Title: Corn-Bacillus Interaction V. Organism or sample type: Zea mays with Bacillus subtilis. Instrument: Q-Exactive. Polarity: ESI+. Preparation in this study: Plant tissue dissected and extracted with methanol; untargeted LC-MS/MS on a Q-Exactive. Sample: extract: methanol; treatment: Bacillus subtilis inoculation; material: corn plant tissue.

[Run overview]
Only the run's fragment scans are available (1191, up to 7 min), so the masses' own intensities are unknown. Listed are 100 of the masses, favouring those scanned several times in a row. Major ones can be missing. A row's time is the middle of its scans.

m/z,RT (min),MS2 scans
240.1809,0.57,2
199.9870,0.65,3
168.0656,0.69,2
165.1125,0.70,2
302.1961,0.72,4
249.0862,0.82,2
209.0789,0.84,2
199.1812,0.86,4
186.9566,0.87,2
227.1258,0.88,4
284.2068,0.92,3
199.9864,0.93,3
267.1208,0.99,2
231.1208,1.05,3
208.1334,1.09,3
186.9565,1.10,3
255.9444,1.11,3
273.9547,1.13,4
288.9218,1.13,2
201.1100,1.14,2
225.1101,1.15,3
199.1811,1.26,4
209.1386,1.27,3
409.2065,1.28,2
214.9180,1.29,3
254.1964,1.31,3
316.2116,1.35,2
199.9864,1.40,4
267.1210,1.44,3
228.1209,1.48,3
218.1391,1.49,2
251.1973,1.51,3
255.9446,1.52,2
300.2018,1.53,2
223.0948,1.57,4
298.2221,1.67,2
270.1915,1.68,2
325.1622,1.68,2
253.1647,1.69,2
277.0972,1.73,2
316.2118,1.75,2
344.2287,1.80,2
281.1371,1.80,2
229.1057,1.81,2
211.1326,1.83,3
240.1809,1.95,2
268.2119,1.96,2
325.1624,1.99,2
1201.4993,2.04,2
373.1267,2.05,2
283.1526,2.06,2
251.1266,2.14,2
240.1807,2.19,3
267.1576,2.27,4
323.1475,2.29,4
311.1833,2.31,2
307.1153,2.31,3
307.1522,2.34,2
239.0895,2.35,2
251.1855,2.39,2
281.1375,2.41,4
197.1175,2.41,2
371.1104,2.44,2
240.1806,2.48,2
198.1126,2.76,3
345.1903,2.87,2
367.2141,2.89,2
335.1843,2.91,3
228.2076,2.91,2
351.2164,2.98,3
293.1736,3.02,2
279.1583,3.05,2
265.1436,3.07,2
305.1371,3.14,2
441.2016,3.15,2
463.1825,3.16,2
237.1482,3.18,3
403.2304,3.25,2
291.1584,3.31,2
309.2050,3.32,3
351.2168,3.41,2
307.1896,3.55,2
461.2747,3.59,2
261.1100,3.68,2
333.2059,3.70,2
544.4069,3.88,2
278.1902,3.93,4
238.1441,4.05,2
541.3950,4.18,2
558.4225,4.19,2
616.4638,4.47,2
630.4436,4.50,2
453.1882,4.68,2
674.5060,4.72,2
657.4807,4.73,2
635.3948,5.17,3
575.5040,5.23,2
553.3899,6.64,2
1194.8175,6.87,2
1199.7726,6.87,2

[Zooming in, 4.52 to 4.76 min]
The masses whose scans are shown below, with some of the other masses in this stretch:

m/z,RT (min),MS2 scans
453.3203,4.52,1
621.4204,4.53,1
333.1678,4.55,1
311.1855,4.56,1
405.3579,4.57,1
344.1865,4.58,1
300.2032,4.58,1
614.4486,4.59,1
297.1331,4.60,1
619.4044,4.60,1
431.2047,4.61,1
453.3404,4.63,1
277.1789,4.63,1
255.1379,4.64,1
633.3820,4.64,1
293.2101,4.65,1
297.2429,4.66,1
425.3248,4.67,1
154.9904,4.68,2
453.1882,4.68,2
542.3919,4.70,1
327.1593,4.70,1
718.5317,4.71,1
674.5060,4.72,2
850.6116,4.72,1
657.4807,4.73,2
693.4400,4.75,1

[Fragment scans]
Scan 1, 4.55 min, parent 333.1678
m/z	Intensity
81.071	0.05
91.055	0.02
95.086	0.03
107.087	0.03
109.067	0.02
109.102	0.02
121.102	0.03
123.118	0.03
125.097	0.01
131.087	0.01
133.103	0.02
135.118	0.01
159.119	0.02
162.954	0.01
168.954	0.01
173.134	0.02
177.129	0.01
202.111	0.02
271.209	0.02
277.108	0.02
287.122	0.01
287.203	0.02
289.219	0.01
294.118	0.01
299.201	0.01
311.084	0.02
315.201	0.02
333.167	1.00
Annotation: Tentative composition C17H26NaO5+.

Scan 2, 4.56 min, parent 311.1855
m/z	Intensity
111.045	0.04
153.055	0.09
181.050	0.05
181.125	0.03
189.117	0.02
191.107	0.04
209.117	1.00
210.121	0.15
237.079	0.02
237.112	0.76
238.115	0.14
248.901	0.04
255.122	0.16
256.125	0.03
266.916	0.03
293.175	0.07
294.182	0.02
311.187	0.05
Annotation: Likely formula C17H26O5 ([M+H]+, ion C17H27O5+). (p = 0.86).
Peak formulas, by exact mass:
m/z 153.055 C8H9O3+ (loss of C9H18O2)
m/z 181.050 C9H9O4+ (loss of C8H18O)
m/z 209.117 C12H17O3+ (loss of C5H10O2)
m/z 237.112 C13H17O4+ (loss of C4H10O)
m/z 255.122 C13H19O5+ (loss of C4H8)
m/z 293.175 C17H25O4+ (loss of H2O)
m/z 311.187 C17H27O5+ (precursor)

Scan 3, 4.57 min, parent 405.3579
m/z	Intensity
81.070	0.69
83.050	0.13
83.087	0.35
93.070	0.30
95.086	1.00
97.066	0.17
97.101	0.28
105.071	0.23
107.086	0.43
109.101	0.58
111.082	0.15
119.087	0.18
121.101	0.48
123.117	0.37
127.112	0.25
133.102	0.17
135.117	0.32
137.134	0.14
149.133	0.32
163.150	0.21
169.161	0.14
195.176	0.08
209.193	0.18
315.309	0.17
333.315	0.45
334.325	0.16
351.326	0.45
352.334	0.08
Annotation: Neutral losses: 3 H2O to 351.326. Tentative formulas, best first: C23H49O5+, score 0.54. The first would be C23H48O5 as [M+H]+. Under C23H49O5+: fragments: 351.326 C23H43O2+, 333.315 C23H41O+, 149.133 C11H17+, 135.117 C10H15+, 127.112 C8H15O+, 123.117 C9H15+, 121.101 C9H13+, 109.101 C8H13+, 107.086 C8H11+, 105.071 C8H9+, 97.101 C7H13+, 95.086 C7H11+, 93.070 C7H9+, 83.087 C6H11+, 83.050 C5H7O+, 81.070 C6H9+.

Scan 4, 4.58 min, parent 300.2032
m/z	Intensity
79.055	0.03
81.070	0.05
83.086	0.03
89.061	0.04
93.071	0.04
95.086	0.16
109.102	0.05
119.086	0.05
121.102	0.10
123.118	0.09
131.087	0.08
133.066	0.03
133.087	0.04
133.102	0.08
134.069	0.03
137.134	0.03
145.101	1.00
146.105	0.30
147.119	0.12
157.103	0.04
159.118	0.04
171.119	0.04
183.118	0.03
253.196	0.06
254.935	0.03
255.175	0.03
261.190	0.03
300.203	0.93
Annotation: Tentative composition C12H30NO7+. This spectrum alone may not be enough to confirm it. (p = 0.71).
Peak formulas, by exact mass:
m/z 81.070 C6H9+
m/z 95.086 C7H11+
m/z 109.102 C8H13+
m/z 119.086 C9H11+
m/z 133.102 C10H13+
m/z 145.101 C11H13+
m/z 300.203 C12H30NO7+ (precursor)
Candidates for C12H26O7 [M+NH4]+, with the chance of each:
Hexaethylene glycol, OCCOCCOCCOCCOCCOCCO: 0.31
not listed: 0.69

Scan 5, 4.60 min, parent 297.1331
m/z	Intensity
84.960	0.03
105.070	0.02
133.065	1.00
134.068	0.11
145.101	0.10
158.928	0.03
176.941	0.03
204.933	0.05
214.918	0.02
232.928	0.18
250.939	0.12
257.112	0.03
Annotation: Likely formula C15H20O6 ([M+H]+, ion C15H21O6+). (p = 0.86).
Peak formulas, by exact mass:
m/z 133.065 C9H9O+ (loss of C6H12O5)
m/z 145.101 C11H13+ (loss of C4H8O6)

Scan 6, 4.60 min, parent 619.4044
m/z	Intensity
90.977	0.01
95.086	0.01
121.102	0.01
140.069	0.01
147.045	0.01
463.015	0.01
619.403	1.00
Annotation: Composition C30H60NaO11+; not identified further. Another ion of the same compound would help confirm this.

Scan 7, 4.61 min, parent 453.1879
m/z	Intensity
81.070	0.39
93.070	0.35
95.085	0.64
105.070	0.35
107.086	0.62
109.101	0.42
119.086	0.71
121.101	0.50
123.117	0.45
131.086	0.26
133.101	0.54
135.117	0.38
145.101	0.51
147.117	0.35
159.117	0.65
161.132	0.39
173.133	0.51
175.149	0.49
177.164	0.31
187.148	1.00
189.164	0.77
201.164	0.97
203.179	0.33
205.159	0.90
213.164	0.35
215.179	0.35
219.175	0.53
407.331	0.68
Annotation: Low-mass fragments fit 173.133 C13H17+, 161.132 C12H17+, 159.117 C12H15+, 147.117 C11H15+, 145.101 C11H13+, 135.117 C10H15+, 133.101 C10H13+, 131.086 C10H11+, 123.117 C9H15+, 121.101 C9H13+, 119.086 C9H11+, 109.101 C8H13+, 107.086 C8H11+, 105.070 C8H9+, 95.085 C7H11+, 93.070 C7H9+, 81.070 C6H9+. Tentative formulas, best first: C21H29N2O9+, score 0.48.

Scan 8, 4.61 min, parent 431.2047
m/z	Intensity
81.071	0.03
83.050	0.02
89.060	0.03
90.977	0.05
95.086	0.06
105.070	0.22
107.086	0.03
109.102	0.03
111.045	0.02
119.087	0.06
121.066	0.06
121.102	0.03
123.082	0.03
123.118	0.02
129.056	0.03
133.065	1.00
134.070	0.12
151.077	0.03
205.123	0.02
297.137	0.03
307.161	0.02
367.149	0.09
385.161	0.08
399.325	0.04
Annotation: Tentative composition C24H31O7+. A better scan would help confirm this. (p = 0.79).
Peak formulas, by exact mass:
m/z 95.086 C7H11+
m/z 105.070 C8H9+
m/z 133.065 C9H9O+

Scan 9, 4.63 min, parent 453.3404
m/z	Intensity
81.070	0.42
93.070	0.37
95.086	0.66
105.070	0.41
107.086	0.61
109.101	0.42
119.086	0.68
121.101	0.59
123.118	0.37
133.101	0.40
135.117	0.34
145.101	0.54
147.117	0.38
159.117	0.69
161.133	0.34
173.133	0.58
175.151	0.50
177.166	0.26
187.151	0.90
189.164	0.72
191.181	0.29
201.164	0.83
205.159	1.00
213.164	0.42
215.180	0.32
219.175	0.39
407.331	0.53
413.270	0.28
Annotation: Tentative formulas, best first: C27H49O3S+, score 0.71. Under C27H49O3S+: peaks explained: 219.175 C15H23O+, 215.180 C16H23+, 213.164 C16H21+, 205.159 C14H21O+, 201.164 C15H21+, 189.164 C14H21+, 187.151 C11H23S+, 175.151 C10H23S+, 173.133 C13H17+, 161.133 C12H17+, 159.117 C12H15+, 147.117 C11H15+, 145.101 C11H13+, 135.117 C10H15+, 133.101 C10H13+, 121.101 C9H13+, 119.086 C9H11+, 109.101 C8H13+, 107.086 C8H11+, 105.070 C8H9+, 95.086 C7H11+, 93.070 C7H9+, 81.070 C6H9+.

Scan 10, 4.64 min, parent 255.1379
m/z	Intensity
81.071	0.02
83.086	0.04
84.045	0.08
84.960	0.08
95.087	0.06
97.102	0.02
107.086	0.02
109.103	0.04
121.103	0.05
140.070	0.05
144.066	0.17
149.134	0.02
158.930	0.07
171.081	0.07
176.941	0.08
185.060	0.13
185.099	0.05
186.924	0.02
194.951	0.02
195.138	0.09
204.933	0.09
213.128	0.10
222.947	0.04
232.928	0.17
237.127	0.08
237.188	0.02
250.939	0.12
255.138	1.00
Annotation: Likely formula C17H18O2 ([M+H]+, ion C17H19O2+).

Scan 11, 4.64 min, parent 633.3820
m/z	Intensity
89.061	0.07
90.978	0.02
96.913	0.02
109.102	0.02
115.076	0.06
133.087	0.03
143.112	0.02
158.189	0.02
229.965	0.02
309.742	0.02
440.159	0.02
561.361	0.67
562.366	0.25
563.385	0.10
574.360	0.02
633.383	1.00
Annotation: Tentative composition C30H58NaO12+. (p = 0.51).
Peak formulas, by exact mass:
m/z 89.061 C4H9O2+
m/z 115.076 C6H11O2+
m/z 633.383 C30H58NaO12+ (precursor)

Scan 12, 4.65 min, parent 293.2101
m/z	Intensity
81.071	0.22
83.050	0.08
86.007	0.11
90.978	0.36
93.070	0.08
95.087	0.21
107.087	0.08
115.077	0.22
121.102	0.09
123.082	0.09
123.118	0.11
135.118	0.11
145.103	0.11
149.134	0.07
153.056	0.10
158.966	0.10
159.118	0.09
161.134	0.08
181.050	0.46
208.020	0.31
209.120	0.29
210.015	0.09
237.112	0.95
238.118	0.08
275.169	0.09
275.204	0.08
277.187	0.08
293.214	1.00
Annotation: Low-mass fragments fit 121.102 C9H13+, 93.070 C7H9+, 83.050 C5H7O+.

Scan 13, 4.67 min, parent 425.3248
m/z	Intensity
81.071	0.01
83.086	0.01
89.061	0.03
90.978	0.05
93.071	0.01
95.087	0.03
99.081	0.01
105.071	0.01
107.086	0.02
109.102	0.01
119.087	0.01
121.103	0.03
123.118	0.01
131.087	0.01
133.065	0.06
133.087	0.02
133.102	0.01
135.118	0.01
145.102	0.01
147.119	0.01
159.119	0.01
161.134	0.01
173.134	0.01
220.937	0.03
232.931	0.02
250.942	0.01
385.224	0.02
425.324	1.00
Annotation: Likely formula C23H46O5 ([M+Na]+, ion C23H46NaO5+).

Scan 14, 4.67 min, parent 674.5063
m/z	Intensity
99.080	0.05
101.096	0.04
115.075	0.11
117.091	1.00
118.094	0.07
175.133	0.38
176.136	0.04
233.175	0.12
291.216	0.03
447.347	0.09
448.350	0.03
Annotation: [M+NH4]+ of C33H68O12, probably PPG (11), CC(O)COC(C)COC(C)COC(C)COC(C)COC(C)COC(C)COC(C)COC(C)COC(C)COC(C)CO. (p = 0.71). Likely class: Organooxygen compounds.
Peak formulas, by exact mass:
m/z 99.080 C6H11O+
m/z 101.096 C6H13O+
m/z 115.075 C6H11O2+
m/z 117.091 C6H13O2+
m/z 175.133 C9H19O3+
m/z 233.175 C12H25O4+
Candidates for C33H68O12 [M+NH4]+, with the chance of each:
PPG (11), CC(O)COC(C)COC(C)COC(C)COC(C)COC(C)COC(C)COC(C)COC(C)COC(C)COC(C)CO: 0.71
not listed: 0.29

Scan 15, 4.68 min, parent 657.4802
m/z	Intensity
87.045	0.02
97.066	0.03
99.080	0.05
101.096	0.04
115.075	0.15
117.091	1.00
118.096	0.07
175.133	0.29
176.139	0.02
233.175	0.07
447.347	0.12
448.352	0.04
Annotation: Elutes with scan 14, and the two masses fit one molecule, C33H68O12, as [M+NH4]+ there and [M+H]+ here. [M+H]+ of C33H68O12, probably PPG (11), CC(O)COC(C)COC(C)COC(C)COC(C)COC(C)COC(C)COC(C)COC(C)COC(C)COC(C)CO. (p = 0.89). Likely class: Organooxygen compounds.
Peak formulas, by exact mass:
m/z 99.080 C6H11O+
m/z 115.075 C6H11O2+
m/z 117.091 C6H13O2+
m/z 175.133 C9H19O3+
m/z 233.175 C12H25O4+
Candidates for C33H68O12 [M+H]+, with the chance of each:
PPG (11), CC(O)COC(C)COC(C)COC(C)COC(C)COC(C)COC(C)COC(C)COC(C)COC(C)COC(C)CO: 0.89
not listed: 0.11

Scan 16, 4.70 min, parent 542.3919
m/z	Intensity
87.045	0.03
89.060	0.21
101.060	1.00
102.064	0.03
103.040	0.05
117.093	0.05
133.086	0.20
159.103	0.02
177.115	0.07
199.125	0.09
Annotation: Tentative composition C26H56NO10+. (p = 0.64).
Peak formulas, by exact mass:
m/z 89.060 C4H9O2+
m/z 101.060 C5H9O2+
m/z 133.086 C6H13O3+

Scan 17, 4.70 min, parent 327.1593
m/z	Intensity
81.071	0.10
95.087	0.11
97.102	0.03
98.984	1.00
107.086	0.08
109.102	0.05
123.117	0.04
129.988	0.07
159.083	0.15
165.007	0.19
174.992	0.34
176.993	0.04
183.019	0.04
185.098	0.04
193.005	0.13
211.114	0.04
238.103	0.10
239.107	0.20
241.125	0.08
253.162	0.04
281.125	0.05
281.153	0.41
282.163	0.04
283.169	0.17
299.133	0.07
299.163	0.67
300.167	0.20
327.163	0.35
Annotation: Tentative composition C20H23O4+. Some main peaks are unassigned, so the spectrum may be mixed.

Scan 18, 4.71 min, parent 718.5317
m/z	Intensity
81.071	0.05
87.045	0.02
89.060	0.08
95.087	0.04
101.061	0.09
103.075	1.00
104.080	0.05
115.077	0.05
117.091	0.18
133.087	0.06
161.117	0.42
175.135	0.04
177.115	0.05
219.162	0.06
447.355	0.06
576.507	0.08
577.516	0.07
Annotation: Likely formula C35H72O13 ([M+NH4]+, ion C35H76NO13+). (p = 0.86).
Peak formulas, by exact mass:
m/z 89.060 C4H9O2+
m/z 103.075 C5H11O2+
m/z 117.091 C6H13O2+
m/z 161.117 C8H17O3+
Candidates for C35H72O13 [M+NH4]+, with the chance of each:
CC(O)COC(C)COC(C)COC(C)COC(C)COC(C)COC(C)COC(C)COC(C)COC(C)COC(C)COCCO (in silico): 0.13
CC(CO)OCC(C)OCC(C)OCC(C)OCC(C)OCC(C)OCC(C)OCC(C)OCC(C)OCC(C)OCC(C)OCCO (in silico): 0.05
not listed: 0.82

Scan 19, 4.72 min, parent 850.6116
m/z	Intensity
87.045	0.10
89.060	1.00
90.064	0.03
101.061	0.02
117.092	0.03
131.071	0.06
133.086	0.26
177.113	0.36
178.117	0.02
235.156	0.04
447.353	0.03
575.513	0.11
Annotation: Tentative composition C41H88NO16+. (p = 0.66).
Peak formulas, by exact mass:
m/z 87.045 C4H7O2+
m/z 89.060 C4H9O2+
m/z 133.086 C6H13O3+
m/z 177.113 C8H17O4+
Candidates for C41H84O16 [M+NH4]+, with the chance of each:
CCCCCCCCCCCOCCOCCOCCOCCOCCOCCOCCOCCOCCOCCOCCOCCOCCOCCOCCO: 0.48
not listed: 0.52

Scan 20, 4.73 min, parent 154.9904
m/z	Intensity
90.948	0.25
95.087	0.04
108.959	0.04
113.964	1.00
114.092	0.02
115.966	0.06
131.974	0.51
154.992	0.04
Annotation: Likely inorganic or metal-containing ion. (p = 0.80)

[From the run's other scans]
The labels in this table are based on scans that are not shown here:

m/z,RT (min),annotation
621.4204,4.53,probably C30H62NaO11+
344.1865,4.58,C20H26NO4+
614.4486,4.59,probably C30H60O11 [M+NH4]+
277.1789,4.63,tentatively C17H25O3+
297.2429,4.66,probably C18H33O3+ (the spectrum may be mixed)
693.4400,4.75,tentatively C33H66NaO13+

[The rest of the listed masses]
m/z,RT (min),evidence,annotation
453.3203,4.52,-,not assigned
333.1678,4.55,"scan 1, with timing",probably [M+Na]+ of the molecule that gives 311.1855 (C17H26O5)
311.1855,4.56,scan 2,probably C17H26O5 [M+H]+
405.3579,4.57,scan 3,not assigned
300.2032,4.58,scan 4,tentatively C12H30NO7+
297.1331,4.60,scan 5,probably C15H20O6 [M+H]+
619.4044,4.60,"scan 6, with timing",probably [M+Na]+ of the molecule that gives 614.4486 (C30H60O11)
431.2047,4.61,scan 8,tentatively C24H31O7+
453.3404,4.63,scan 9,not assigned
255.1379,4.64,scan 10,probably C17H18O2 [M+H]+
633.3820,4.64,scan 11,tentatively C30H58NaO12+
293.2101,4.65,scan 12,not assigned
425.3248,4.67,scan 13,probably C23H46O5 [M+Na]+
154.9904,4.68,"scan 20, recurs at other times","probably an inorganic or metal-containing ion (perhaps background, or a peak's tail)"
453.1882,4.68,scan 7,not assigned
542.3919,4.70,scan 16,tentatively C26H56NO10+
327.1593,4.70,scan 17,tentatively C20H23O4+ (the spectrum may be mixed)
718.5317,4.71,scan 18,probably C35H72O13 [M+NH4]+
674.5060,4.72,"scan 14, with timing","probably [M+NH4]+ of the molecule that gives 657.4807 (likely PPG (11)), usually a lab contaminant"
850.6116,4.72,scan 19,tentatively C41H88NO16+
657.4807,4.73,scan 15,"likely PPG (11), C33H68O12 [M+H]+, usually a lab contaminant"

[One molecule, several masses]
- At 4.56 min, 2 masses probably come from one molecule, C17H26O5: 311.1855 [M+H]+ and 333.1678 [M+Na]+.
- At 4.59 min, 2 masses probably come from one molecule, C30H60O11: 614.4486 [M+NH4]+ and 619.4044 [M+Na]+.
- At 4.73 min, 2 masses probably come from one molecule, likely PPG (11) (C33H68O12), usually a lab contaminant: 657.4807 [M+H]+ and 674.5060 [M+NH4]+.